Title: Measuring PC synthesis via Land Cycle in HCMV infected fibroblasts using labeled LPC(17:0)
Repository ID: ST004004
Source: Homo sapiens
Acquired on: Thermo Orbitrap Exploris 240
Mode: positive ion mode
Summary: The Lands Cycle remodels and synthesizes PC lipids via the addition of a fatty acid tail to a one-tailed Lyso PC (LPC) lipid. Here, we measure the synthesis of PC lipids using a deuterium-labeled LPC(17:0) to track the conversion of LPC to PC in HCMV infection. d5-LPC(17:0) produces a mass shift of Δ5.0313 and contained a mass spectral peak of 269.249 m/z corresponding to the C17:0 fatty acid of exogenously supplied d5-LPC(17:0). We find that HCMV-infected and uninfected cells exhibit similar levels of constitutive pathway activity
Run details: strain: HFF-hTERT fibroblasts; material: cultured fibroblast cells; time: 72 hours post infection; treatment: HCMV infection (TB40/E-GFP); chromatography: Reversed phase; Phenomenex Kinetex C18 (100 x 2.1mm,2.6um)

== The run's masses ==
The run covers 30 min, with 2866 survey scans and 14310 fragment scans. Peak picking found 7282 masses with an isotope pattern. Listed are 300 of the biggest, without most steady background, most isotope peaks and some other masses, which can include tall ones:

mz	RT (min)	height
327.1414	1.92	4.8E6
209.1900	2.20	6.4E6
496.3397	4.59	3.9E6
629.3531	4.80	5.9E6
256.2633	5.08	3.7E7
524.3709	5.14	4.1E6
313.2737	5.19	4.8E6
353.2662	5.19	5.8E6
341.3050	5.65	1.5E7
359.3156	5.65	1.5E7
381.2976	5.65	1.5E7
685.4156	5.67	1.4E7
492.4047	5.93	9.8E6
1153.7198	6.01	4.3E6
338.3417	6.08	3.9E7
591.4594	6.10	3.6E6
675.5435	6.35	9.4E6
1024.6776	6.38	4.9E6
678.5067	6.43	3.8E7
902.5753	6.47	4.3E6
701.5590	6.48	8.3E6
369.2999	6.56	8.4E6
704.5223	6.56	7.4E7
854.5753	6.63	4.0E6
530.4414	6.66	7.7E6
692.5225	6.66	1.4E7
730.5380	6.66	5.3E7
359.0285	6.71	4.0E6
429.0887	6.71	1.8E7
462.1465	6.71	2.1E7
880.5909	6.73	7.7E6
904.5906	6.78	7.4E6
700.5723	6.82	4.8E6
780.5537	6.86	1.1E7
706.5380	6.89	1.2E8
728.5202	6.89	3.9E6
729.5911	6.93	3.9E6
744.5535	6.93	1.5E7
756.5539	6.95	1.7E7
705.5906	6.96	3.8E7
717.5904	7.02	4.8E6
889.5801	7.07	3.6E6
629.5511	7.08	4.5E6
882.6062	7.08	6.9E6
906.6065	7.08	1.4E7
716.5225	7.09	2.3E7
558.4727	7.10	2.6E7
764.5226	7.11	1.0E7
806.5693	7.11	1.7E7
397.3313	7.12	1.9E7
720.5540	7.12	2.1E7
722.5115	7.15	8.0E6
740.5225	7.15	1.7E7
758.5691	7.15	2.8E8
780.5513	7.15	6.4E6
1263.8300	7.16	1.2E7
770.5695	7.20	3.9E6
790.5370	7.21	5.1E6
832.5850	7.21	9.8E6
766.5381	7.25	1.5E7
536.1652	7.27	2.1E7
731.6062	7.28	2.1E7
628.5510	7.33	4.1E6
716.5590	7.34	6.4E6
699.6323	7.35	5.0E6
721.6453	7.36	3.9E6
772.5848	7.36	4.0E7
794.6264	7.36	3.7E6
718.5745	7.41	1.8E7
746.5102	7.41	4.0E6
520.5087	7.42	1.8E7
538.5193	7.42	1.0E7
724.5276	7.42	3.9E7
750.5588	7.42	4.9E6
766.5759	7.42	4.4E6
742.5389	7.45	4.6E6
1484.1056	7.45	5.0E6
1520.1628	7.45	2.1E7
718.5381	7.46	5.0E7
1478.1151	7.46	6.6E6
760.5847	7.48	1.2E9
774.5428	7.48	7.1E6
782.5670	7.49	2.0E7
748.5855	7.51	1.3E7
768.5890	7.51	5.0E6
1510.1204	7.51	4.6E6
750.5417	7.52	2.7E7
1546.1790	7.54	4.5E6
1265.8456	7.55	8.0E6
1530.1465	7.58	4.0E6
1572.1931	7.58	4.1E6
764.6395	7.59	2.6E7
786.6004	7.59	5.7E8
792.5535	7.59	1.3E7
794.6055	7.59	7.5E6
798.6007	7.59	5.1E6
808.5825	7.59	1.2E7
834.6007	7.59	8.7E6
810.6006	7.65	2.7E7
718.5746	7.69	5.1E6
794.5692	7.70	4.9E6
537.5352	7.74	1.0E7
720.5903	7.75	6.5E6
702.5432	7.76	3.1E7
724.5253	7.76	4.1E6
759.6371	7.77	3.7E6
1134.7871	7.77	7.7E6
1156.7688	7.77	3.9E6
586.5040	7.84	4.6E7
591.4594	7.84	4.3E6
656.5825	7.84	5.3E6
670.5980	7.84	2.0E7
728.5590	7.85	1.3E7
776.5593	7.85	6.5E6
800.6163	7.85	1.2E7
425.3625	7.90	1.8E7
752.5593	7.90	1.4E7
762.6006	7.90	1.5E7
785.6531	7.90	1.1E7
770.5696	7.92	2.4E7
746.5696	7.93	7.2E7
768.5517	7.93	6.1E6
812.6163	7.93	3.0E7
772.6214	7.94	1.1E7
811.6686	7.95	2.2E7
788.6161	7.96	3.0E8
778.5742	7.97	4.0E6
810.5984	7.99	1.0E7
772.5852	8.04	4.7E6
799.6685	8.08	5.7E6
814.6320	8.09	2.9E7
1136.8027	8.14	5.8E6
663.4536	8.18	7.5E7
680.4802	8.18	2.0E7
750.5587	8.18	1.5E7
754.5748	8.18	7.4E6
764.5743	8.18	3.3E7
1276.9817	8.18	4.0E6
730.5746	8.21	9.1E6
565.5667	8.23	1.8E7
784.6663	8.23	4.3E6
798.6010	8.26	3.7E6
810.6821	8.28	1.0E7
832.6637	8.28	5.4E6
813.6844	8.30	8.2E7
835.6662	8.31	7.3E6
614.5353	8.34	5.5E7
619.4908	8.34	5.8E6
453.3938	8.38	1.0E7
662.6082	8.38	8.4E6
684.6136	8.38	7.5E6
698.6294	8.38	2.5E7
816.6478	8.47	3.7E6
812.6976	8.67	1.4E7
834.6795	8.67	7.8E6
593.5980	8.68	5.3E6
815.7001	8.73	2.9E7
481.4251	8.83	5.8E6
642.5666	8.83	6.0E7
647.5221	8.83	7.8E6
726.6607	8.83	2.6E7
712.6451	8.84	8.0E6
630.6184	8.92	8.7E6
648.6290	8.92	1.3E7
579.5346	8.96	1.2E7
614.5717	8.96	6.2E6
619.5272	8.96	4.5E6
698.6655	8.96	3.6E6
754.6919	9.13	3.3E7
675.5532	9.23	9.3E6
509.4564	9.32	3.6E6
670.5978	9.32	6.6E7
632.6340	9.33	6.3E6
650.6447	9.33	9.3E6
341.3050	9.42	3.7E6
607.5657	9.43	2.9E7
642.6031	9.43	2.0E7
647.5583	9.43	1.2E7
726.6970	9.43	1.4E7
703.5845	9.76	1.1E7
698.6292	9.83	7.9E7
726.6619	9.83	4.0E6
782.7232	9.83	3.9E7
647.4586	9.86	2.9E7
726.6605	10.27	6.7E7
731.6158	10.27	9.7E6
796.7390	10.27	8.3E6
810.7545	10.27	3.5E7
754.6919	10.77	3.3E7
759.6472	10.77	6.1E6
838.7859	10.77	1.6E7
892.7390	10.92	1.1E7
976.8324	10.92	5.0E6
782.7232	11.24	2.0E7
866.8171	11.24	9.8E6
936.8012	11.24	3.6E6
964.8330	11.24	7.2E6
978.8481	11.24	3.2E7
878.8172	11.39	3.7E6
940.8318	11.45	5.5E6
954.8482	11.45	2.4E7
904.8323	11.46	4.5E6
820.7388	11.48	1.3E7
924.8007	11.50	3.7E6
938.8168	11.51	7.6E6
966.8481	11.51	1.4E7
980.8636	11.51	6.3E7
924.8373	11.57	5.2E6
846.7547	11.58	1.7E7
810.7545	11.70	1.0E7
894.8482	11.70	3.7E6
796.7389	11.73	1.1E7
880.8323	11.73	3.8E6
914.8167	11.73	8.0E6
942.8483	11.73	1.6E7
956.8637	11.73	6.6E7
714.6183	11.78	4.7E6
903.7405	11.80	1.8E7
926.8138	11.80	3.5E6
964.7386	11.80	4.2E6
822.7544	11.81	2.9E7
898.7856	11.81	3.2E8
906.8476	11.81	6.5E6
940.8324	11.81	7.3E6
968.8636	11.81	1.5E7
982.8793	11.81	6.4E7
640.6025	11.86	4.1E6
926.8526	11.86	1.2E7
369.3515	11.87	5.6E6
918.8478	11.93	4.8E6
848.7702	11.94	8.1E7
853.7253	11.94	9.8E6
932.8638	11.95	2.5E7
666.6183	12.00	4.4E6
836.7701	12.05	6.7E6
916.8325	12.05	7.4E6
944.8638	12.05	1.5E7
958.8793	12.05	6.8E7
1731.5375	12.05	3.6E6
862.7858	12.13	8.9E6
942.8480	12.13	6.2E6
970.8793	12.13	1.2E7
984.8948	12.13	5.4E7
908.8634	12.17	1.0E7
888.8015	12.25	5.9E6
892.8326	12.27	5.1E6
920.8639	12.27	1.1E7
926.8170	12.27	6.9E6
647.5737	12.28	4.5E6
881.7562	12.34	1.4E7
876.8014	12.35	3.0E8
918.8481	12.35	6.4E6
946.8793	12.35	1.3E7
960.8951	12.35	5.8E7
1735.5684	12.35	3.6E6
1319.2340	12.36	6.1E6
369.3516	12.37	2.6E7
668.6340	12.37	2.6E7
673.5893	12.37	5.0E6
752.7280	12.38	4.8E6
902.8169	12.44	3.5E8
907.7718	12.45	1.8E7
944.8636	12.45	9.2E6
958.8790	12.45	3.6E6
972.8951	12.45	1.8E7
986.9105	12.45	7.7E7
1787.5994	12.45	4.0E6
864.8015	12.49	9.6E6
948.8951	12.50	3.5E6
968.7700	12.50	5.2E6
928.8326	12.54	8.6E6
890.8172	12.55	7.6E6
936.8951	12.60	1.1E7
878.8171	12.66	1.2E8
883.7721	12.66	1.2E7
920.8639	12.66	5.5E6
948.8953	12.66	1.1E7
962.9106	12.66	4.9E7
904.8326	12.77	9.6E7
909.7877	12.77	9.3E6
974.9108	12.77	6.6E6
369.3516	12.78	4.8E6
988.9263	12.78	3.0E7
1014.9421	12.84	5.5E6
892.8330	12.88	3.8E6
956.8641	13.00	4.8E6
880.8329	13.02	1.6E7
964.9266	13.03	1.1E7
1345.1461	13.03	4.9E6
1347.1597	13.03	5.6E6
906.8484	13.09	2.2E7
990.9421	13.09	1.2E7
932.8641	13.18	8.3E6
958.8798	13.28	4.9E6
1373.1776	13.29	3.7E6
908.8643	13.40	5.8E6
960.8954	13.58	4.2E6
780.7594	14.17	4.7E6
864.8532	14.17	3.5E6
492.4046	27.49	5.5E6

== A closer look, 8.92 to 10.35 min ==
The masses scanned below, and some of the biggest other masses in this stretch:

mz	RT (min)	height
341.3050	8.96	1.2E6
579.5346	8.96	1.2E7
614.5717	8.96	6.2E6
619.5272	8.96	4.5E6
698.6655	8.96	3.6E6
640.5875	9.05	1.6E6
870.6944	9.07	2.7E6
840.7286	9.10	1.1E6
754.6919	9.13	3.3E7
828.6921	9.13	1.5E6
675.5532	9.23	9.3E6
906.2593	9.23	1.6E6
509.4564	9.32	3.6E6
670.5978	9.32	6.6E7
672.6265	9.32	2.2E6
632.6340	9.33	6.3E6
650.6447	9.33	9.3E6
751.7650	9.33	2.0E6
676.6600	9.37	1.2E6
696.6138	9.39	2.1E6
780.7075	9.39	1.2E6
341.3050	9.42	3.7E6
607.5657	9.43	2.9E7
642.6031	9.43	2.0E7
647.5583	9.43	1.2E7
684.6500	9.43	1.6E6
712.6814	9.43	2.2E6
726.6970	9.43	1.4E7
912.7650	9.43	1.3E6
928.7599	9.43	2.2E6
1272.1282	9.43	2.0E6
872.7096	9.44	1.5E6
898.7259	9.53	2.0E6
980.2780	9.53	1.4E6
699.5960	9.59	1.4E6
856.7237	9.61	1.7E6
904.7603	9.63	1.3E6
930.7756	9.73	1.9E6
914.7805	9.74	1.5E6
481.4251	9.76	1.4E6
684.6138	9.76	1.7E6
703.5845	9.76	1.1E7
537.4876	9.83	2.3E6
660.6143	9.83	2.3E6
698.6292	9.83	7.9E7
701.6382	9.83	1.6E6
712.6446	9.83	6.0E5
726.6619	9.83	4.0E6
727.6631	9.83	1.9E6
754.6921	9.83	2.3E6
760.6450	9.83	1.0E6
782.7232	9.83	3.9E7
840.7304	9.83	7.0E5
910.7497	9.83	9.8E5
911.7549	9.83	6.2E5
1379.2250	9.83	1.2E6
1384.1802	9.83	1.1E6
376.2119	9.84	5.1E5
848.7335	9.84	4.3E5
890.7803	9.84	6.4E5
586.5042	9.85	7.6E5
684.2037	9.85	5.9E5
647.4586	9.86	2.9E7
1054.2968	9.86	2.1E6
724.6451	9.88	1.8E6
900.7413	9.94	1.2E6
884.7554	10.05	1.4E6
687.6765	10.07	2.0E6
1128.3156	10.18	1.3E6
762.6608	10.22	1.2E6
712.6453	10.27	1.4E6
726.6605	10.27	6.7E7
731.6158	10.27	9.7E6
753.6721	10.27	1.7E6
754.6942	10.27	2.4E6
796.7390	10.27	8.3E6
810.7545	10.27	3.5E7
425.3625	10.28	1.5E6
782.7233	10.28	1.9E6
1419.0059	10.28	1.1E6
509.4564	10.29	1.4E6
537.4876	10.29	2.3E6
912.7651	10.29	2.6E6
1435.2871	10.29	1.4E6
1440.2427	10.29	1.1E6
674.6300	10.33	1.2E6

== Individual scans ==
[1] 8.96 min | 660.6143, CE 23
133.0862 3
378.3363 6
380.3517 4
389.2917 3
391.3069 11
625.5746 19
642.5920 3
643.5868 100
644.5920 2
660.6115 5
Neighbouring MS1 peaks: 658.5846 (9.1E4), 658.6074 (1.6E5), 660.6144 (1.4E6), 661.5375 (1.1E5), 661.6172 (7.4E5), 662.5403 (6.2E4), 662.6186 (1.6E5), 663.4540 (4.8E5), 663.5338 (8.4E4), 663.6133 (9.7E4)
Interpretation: Reads as inorganic or metal-containing ion.

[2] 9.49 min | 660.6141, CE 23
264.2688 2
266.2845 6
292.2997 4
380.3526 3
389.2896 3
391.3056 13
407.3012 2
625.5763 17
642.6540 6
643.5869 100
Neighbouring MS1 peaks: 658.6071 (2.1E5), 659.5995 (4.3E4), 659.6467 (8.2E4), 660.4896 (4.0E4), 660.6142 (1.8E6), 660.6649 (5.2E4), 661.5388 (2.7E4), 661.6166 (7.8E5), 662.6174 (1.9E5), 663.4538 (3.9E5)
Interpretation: Reads as inorganic or metal-containing ion.

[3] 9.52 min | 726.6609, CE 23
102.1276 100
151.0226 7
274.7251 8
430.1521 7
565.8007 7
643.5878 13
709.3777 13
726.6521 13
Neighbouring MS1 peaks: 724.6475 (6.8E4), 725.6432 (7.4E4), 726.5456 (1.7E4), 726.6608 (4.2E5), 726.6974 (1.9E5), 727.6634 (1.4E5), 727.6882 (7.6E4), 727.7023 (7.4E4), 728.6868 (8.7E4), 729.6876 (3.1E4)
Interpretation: Ion formula probably C44H88NO6+.
Annotated peaks: 102.1276 C6H16N+ | 643.5878 C39H79O6+ loss of C5H9N | 726.6521 C44H88NO6+ (precursor)

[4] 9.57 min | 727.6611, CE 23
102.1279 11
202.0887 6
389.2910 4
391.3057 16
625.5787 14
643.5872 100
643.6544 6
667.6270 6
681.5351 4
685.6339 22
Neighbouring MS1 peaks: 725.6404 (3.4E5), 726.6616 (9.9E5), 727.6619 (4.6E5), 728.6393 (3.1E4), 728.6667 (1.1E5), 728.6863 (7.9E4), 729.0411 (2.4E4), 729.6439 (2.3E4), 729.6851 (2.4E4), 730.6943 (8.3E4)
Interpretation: Ion formula probably C44H88NO6+. The selected precursor is its M+1 isotope peak.

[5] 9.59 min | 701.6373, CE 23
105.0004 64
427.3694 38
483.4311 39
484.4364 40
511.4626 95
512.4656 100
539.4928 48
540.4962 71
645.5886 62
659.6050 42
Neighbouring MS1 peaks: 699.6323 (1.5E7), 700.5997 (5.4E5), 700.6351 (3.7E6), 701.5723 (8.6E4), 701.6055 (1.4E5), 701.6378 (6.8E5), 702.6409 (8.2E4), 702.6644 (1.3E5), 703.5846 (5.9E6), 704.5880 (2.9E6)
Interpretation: No confident formula. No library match.

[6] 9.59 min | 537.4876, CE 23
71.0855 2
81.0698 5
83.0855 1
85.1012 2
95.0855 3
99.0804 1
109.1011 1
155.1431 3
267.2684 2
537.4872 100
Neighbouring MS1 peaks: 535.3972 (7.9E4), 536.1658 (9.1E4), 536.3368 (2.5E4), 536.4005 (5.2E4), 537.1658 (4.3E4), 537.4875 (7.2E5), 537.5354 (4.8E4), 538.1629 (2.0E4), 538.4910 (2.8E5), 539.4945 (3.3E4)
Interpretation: Composition C34H65O4+; not identified further. Likely class: Glycerolipids.
Annotated peaks: 71.0855 C5H11+ | 81.0698 C6H9+ | 83.0855 C6H11+ | 85.1012 C6H13+ | 95.0855 C7H11+ | 99.0804 C6H11O+ | 109.1011 C8H13+ | 155.1431 C10H19O+ | 267.2684 C18H35O+ | 537.4872 C34H65O4+ (precursor)

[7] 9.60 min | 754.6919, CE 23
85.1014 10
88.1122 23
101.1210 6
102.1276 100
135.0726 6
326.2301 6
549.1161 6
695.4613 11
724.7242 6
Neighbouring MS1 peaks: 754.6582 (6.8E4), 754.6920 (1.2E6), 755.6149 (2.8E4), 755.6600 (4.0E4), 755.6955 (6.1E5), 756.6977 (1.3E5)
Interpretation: Composition C46H92NO6+; not identified further.
Annotated peaks: 85.1014 C6H13+

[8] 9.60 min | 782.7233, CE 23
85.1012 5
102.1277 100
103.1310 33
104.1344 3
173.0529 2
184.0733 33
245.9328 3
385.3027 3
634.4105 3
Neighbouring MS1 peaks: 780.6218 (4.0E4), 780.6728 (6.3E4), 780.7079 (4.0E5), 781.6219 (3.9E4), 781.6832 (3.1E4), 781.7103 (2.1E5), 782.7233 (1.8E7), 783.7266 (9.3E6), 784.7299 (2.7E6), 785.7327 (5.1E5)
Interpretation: No confident formula. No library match.

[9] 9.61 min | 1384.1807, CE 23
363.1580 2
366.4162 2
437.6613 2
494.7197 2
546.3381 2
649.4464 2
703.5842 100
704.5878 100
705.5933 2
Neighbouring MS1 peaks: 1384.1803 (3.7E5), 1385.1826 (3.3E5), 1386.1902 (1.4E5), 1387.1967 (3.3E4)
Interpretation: Composition C84H160NaO12+; not identified further. Another ion of the same compound would help confirm this. Some main peaks are unassigned, so the spectrum may be mixed.

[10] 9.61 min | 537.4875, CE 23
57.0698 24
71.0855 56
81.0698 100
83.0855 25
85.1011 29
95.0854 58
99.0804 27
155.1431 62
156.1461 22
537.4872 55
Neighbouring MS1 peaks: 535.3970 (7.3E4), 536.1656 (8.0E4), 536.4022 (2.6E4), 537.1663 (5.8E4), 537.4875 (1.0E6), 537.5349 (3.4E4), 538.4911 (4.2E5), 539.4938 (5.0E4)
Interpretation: Ion formula probably C34H65O4+.
Annotated peaks: 57.0698 C4H9+ | 71.0855 C5H11+ | 81.0698 C6H9+ | 83.0855 C6H11+ | 85.1011 C6H13+ | 95.0854 C7H11+ | 99.0804 C6H11O+ | 155.1431 C10H19O+ | 537.4872 C34H65O4+ (precursor)

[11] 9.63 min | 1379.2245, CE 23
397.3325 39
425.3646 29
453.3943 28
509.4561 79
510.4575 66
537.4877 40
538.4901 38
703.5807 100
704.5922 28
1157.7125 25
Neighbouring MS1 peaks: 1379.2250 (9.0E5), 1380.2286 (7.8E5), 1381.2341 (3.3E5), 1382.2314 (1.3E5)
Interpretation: Composition C84H164NO12+; not identified further. Another ion of the same compound would help confirm this. Some main peaks are unassigned, so the spectrum may be mixed.

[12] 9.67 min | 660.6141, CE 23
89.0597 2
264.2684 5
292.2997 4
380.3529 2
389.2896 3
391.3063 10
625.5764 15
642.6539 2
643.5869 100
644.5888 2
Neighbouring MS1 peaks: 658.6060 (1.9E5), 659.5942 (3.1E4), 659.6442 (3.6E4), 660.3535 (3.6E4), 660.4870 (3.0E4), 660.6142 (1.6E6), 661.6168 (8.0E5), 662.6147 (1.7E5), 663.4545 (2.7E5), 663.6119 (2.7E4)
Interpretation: Reads as inorganic or metal-containing ion.

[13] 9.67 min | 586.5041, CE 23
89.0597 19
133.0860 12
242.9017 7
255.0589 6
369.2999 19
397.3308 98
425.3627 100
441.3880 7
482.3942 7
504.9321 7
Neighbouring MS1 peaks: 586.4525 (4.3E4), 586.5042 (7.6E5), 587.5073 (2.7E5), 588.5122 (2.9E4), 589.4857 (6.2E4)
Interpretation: C34H68NO6+; most likely C34H64O6 as [M+NH4]+. No structure assigned. Likely class: Glycerolipids.
Annotated peaks: 369.2999 C22H41O4+ | 397.3308 C24H45O4+ loss of C10H23NO2 | 425.3627 C26H49O4+ loss of C8H19NO2

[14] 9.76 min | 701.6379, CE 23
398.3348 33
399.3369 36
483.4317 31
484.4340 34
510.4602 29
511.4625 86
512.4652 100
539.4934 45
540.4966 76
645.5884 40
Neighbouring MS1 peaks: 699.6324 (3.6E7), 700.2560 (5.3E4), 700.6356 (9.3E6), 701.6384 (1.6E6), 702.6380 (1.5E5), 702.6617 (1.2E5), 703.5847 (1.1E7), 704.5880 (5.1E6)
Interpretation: Ion formula probably C41H85N2O6+. Another ion of the same compound would help confirm this.

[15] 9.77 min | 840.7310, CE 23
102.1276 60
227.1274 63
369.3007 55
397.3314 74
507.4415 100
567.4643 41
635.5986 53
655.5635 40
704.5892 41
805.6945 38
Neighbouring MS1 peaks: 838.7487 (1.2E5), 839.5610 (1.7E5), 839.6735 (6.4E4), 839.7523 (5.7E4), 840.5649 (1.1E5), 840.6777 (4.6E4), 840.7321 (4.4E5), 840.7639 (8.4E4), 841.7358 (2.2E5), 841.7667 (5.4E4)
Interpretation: Mass differences fit H2O + NH3 to 805.6945. No confident formula. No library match.

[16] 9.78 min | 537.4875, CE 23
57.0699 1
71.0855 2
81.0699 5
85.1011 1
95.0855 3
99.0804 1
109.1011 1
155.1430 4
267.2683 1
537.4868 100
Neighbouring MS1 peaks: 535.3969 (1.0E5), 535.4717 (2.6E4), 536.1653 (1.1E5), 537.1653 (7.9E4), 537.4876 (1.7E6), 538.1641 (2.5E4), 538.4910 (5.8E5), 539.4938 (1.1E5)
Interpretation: Composition C34H65O4+; not identified further. Likely class: Glycerolipids.
Annotated peaks: 57.0699 C4H9+ | 71.0855 C5H11+ | 81.0699 C6H9+ | 85.1011 C6H13+ | 95.0855 C7H11+ | 99.0804 C6H11O+ | 109.1011 C8H13+ | 155.1430 C10H19O+ | 267.2683 C18H35O+ | 537.4868 C34H65O4+ (precursor)

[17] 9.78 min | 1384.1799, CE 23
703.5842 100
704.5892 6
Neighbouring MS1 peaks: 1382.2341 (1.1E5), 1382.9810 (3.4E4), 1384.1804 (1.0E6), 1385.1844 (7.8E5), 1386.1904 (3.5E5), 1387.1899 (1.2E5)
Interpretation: Composition C84H160NaO12+; not identified further. Another ion of the same compound would help confirm this. Some main peaks are unassigned, so the spectrum may be mixed.

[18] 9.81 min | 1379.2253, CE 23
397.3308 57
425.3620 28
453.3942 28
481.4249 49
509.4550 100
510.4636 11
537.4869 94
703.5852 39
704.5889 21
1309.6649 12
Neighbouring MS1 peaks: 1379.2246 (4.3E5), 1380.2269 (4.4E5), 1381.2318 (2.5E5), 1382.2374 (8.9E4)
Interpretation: Ion formula probably C84H164NO12+.
Annotated peaks: 397.3308 C24H45O4+ | 425.3620 C26H49O4+ | 453.3942 C28H53O4+ | 481.4249 C30H57O4+ | 509.4550 C32H61O4+

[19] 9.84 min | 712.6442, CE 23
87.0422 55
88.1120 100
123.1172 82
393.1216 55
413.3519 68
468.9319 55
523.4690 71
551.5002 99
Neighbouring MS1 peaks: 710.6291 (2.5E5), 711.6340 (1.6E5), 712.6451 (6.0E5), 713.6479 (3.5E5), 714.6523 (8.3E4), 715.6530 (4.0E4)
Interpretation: Composition C43H86NO6+; not identified further. This scan alone may not settle the call.

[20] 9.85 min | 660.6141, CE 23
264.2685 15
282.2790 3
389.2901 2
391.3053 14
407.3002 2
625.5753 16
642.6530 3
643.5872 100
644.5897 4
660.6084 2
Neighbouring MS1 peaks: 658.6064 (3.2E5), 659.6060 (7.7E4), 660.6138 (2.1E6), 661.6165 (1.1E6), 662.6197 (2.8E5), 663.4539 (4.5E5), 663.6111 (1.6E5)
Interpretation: Reads as inorganic or metal-containing ion.

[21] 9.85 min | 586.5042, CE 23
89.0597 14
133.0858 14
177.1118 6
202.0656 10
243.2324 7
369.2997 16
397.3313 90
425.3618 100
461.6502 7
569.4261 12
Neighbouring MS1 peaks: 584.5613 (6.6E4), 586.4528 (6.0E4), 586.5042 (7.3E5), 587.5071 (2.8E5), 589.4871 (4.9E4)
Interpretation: Ion formula probably C34H68NO6+.
Annotated peaks: 243.2324 C15H31O2+ | 369.2997 C22H41O4+ | 397.3313 C24H45O4+ loss of C10H23NO2 | 425.3618 C26H49O4+ loss of C8H19NO2

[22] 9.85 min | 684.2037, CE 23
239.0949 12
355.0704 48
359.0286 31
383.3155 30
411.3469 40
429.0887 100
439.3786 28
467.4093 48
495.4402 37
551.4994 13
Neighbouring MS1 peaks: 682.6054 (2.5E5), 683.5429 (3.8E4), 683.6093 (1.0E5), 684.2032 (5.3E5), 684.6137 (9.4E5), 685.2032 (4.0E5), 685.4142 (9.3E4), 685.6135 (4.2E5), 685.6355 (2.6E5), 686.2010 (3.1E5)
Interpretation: Reads as siloxane background ion. This scan alone may not settle the call. The spectrum may be mixed.

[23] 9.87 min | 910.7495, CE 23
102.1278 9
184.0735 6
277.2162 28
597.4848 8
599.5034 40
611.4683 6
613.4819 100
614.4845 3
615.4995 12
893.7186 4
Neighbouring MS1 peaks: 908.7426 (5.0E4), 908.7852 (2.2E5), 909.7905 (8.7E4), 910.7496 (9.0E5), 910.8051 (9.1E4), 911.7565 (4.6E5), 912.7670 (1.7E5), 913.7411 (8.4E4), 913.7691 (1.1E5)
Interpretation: Ion formula probably C57H100NO7+.
Annotated peaks: 277.2162 C18H29O2+ | 599.5034 C39H67O4+ | 611.4683 C39H63O5+ | 613.4819 C39H65O5+ | 615.4995 C39H67O5+

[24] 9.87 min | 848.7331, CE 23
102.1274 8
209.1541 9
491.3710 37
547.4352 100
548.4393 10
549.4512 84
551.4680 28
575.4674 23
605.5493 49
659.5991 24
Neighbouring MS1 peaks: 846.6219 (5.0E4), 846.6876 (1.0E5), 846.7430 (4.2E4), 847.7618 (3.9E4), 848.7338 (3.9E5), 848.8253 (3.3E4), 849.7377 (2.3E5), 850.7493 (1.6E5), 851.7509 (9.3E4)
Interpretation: Ion formula probably C52H98NO7+. Another ion of the same compound would help confirm this.
Annotated peaks: 102.1274 C6H16N+ | 209.1541 C13H21O2+ | 547.4352 C34H59O5+ | 549.4512 C34H61O5+ | 551.4680 C34H63O5+ | 575.4674 C36H63O5+ | 605.5493 C39H73O4+

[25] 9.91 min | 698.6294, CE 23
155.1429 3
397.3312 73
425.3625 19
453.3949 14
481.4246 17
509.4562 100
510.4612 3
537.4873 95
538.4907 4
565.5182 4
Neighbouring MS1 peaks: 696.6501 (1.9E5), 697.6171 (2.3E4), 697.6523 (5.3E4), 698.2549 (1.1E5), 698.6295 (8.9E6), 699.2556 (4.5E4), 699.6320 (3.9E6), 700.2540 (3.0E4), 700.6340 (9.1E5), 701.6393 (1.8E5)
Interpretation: C42H84NO6+; most likely C42H80O6 as [M+NH4]+. No structure assigned. Likely class: Glycerolipids.
Annotated peaks: 397.3312 C24H45O4+ | 425.3625 C26H49O4+ | 453.3949 C28H53O4+ | 481.4246 C30H57O4+ | 509.4562 C32H61O4+ loss of C10H23NO2 | 537.4873 C34H65O4+ loss of C8H19NO2 | 565.5182 C36H69O4+ loss of C6H15NO2

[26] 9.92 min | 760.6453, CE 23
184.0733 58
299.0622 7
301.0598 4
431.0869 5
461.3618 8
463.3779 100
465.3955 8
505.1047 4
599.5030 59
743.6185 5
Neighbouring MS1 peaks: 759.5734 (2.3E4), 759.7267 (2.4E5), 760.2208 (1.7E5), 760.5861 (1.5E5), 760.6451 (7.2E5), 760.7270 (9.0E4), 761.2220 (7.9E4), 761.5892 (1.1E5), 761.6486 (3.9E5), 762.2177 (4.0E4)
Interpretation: Lipid: TG 44:4 (C47H82O6, [M+NH4]+). Sum composition; the individual chains are not resolved.
Annotated peaks: 461.3618 C29H49O4+ | 463.3779 C29H51O4+ | 599.5030 C39H67O4+ loss of C8H19NO2 | 743.6185 C47H83O6+ loss of NH3

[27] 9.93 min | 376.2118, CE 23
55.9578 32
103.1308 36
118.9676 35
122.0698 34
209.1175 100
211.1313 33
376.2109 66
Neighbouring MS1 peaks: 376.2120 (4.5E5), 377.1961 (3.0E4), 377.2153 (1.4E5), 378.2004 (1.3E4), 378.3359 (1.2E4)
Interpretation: Ion formula probably C21H30NO5+. This scan alone may not settle the call.

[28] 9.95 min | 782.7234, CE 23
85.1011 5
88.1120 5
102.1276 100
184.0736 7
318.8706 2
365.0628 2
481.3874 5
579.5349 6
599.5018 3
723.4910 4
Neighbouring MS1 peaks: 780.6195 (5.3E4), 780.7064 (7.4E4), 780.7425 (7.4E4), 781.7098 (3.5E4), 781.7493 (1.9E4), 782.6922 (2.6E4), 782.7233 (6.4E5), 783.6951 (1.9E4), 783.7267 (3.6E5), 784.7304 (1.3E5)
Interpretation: Composition C48H96NO6+; not identified further.
Annotated peaks: 85.1011 C6H13+ | 579.5349 C37H71O4+

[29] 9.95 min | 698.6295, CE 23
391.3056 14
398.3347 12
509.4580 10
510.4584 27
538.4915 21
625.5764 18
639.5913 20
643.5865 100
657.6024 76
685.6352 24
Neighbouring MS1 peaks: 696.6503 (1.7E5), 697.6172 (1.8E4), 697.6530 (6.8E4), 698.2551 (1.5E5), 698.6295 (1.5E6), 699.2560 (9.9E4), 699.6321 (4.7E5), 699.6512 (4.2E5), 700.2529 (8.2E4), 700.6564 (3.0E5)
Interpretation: Ion formula probably C42H84NO6+.
Annotated peaks: 391.3056 C21H43O6+ | 625.5764 C39H77O5+ loss of C3H7NO | 639.5913 C40H79O5+ loss of C2H5NO | 643.5865 C39H79O6+ loss of C3H5N | 657.6024 C40H81O6+ loss of C2H3N

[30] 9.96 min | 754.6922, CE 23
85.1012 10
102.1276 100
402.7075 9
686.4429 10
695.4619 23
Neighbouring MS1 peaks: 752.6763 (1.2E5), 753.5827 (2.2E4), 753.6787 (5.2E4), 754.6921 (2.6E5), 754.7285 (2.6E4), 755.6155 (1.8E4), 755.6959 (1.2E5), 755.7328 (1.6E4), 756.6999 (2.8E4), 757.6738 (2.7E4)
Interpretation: Ion formula probably C46H92NO6+.
Annotated peaks: 85.1012 C6H13+

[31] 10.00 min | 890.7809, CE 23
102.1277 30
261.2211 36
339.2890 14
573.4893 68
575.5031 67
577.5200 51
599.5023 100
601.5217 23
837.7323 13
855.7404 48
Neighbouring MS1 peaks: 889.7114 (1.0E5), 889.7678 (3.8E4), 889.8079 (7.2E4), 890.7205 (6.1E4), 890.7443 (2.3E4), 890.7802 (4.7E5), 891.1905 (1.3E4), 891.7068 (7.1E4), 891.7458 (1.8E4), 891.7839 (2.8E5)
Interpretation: Composition C55H104NO7+; not identified further.

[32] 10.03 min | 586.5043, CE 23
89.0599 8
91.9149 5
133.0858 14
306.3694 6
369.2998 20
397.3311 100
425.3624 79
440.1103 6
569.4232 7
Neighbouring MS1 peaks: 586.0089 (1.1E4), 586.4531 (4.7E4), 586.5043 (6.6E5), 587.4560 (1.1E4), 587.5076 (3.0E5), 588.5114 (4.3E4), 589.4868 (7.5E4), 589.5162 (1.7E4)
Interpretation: Ion formula probably C34H68NO6+.
Annotated peaks: 369.2998 C22H41O4+ | 397.3311 C24H45O4+ loss of C10H23NO2 | 425.3624 C26H49O4+ loss of C8H19NO2

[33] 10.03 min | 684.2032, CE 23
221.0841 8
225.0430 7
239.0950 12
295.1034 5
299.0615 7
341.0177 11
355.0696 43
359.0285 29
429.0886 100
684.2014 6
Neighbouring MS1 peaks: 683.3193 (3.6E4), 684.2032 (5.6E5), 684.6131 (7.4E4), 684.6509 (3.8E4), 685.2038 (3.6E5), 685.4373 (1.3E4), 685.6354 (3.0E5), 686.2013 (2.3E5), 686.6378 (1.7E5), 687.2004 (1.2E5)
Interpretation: Reads as siloxane background ion.

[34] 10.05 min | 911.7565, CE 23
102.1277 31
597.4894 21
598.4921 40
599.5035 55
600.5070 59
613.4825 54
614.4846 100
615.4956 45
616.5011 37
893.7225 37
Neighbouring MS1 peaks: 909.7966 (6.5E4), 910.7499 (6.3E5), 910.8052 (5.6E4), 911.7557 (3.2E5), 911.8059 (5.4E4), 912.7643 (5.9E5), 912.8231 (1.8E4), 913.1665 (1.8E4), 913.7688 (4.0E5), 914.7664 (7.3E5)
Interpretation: No confident formula. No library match.

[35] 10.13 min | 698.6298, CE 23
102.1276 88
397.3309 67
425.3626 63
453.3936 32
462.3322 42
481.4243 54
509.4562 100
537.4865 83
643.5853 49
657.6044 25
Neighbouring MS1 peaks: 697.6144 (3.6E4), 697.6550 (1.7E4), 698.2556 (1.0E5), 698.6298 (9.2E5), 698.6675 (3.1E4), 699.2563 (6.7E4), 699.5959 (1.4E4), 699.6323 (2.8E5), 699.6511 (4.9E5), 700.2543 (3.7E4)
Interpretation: Composition C42H84NO6+; not identified further. Likely class: Glycerolipids.
Annotated peaks: 397.3309 C24H45O4+ | 425.3626 C26H49O4+ | 453.3936 C28H53O4+ | 481.4243 C30H57O4+ | 509.4562 C32H61O4+ loss of C10H23NO2 | 537.4865 C34H65O4+ loss of C8H19NO2 | 643.5853 C39H79O6+ loss of C3H5N | 657.6044 C40H81O6+ loss of C2H3N

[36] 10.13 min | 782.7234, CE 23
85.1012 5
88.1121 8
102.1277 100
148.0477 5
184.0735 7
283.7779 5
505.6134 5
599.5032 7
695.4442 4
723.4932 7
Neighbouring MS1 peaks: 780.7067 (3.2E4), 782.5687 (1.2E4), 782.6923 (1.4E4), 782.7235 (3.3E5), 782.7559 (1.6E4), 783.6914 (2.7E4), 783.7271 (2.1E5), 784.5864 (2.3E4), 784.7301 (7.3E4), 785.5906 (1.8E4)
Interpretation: Composition C48H96NO6+; not identified further.
Annotated peaks: 85.1012 C6H13+

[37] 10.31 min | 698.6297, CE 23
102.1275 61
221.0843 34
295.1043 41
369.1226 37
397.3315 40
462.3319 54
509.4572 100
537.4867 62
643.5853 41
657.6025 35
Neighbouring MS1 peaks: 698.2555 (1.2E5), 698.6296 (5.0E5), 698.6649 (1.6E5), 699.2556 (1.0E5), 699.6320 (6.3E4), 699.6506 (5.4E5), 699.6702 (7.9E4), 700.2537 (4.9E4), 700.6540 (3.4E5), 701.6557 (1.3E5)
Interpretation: Composition C42H84NO6+; not identified further. Likely class: Glycerolipids.
Annotated peaks: 397.3315 C24H45O4+ | 509.4572 C32H61O4+ loss of C10H23NO2 | 537.4867 C34H65O4+ loss of C8H19NO2 | 643.5853 C39H79O6+ loss of C3H5N | 657.6025 C40H81O6+ loss of C2H3N

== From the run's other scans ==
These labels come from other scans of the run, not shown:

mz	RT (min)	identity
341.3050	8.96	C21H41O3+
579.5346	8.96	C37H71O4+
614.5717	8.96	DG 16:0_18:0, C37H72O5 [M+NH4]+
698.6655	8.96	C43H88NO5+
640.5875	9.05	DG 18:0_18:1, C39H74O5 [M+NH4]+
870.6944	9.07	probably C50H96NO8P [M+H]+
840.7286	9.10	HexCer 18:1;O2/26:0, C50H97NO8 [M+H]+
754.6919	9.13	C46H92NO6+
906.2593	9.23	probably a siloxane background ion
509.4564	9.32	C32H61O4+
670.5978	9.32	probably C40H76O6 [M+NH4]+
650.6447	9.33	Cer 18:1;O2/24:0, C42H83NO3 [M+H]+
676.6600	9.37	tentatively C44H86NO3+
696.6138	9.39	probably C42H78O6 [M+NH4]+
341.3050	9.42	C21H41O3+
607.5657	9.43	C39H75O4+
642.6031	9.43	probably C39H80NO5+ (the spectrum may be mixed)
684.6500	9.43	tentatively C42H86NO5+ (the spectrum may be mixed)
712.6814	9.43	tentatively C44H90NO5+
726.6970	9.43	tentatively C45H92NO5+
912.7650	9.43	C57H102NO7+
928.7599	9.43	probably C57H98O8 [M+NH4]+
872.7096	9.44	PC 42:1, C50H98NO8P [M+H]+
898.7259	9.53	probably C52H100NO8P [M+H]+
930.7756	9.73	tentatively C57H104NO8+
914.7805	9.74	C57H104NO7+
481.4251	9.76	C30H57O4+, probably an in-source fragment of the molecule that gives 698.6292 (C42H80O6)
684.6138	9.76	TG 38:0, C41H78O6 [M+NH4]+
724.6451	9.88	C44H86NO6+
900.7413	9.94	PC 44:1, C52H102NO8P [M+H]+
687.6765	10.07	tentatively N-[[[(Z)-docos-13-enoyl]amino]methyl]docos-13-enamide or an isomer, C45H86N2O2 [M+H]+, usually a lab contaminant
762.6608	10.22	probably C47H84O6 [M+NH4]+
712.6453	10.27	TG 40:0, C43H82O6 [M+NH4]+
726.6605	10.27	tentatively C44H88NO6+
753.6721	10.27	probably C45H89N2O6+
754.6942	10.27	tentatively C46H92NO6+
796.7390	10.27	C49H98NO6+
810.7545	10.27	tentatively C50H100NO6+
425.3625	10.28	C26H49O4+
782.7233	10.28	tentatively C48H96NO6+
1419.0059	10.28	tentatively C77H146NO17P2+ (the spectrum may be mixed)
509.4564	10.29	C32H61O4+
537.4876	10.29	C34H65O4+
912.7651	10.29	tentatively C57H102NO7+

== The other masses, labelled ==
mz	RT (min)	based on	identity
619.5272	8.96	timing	probably [M+Na]+ of the molecule that gives 614.5717 (DG 16:0_18:0)
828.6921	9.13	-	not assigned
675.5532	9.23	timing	probably [M+Na]+ of the molecule that gives 670.5978 (C40H76O6)
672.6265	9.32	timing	probably [M+Na]+ of the molecule that gives 650.6447 (Cer 18:1;O2/24:0)
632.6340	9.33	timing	probably [M+H-H2O]+ of the molecule that gives 650.6447 (Cer 18:1;O2/24:0)
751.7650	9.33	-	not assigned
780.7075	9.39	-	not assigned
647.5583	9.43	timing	probably [M+Na]+ of the molecule that gives 642.6031 (C39H76O5)
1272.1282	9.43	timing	probably [2M+Na]+ of the molecule that gives 642.6031 (C39H76O5)
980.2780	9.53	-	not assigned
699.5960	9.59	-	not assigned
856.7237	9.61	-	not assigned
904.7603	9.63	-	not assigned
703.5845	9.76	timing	probably [M+Na]+ of the molecule that gives 698.6292 (C42H80O6)
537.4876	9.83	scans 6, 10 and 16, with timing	C34H65O4+, probably an in-source fragment of the molecule that gives 698.6292 (C42H80O6)
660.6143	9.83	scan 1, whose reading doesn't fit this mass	not assigned
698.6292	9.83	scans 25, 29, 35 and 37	probably C42H80O6 [M+NH4]+
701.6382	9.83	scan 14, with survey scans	probably an isotope peak of 698.6292, and not the ion that its scan alone suggests
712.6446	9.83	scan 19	probably C43H86NO6+
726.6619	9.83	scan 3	tentatively C44H88NO6+
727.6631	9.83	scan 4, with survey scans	probably an isotope peak of 726.6619
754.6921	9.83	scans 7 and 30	C46H92NO6+
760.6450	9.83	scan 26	TG 44:4, C47H82O6 [M+NH4]+
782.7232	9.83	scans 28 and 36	C48H96NO6+
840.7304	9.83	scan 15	not assigned
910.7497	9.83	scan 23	tentatively C57H100NO7+
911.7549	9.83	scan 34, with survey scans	probably an isotope peak of 910.7497
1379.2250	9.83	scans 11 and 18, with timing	probably [2M+NH4]+ of the molecule that gives 698.6292 (C42H80O6)
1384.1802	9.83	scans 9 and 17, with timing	probably [2M+Na]+ of the molecule that gives 698.6292 (C42H80O6)
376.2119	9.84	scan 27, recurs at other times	tentatively C21H30NO5+ (perhaps background, or a peak's tail)
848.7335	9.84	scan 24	tentatively C52H98NO7+
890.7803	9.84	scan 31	probably C55H104NO7+
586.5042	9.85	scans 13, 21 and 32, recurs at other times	probably C34H64O6 [M+NH4]+ (perhaps background, or a peak's tail)
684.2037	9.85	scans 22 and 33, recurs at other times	probably a siloxane background ion (perhaps background, or a peak's tail)
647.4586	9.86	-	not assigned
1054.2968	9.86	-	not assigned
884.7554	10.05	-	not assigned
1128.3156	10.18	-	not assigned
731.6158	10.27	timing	probably [M+Na]+ of the molecule that gives 726.6605 (tentatively C44H84O6)
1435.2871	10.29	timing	probably [2M+NH4]+ of the molecule that gives 726.6605 (tentatively C44H84O6)
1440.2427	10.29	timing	probably [2M+Na]+ of the molecule that gives 726.6605 (tentatively C44H84O6)
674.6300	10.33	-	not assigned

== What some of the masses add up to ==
- At 8.96 min, 2 masses probably come from one molecule, DG 16:0_18:0 (C37H72O5): 614.5717 [M+NH4]+ and 619.5272 [M+Na]+.
- At 9.32 min, 2 masses probably come from one molecule, C40H76O6: 670.5978 [M+NH4]+ and 675.5532 [M+Na]+.
- At 9.33 min, 3 masses probably come from one molecule, Cer 18:1;O2/24:0 (C42H83NO3): 650.6447 [M+H]+, 672.6265 [M+Na]+ and 632.6340 [M+H-H2O]+.
- At 9.43 min, 3 masses probably come from one molecule, C39H76O5: 642.6031 [M+NH4]+, 647.5583 [M+Na]+ and 1272.1282 [2M+Na]+.
- At 9.83 min, 6 masses probably come from one molecule, C42H80O6: 698.6292 [M+NH4]+, 703.5845 [M+Na]+, 1384.1802 [2M+Na]+, 1379.2250 [2M+NH4]+, 481.4251 fragment and 537.4876 fragment.
- At 10.27 min, 4 masses probably come from one molecule, C44H84O6: 726.6605 [M+NH4]+, 731.6158 [M+Na]+, 1440.2427 [2M+Na]+ and 1435.2871 [2M+NH4]+.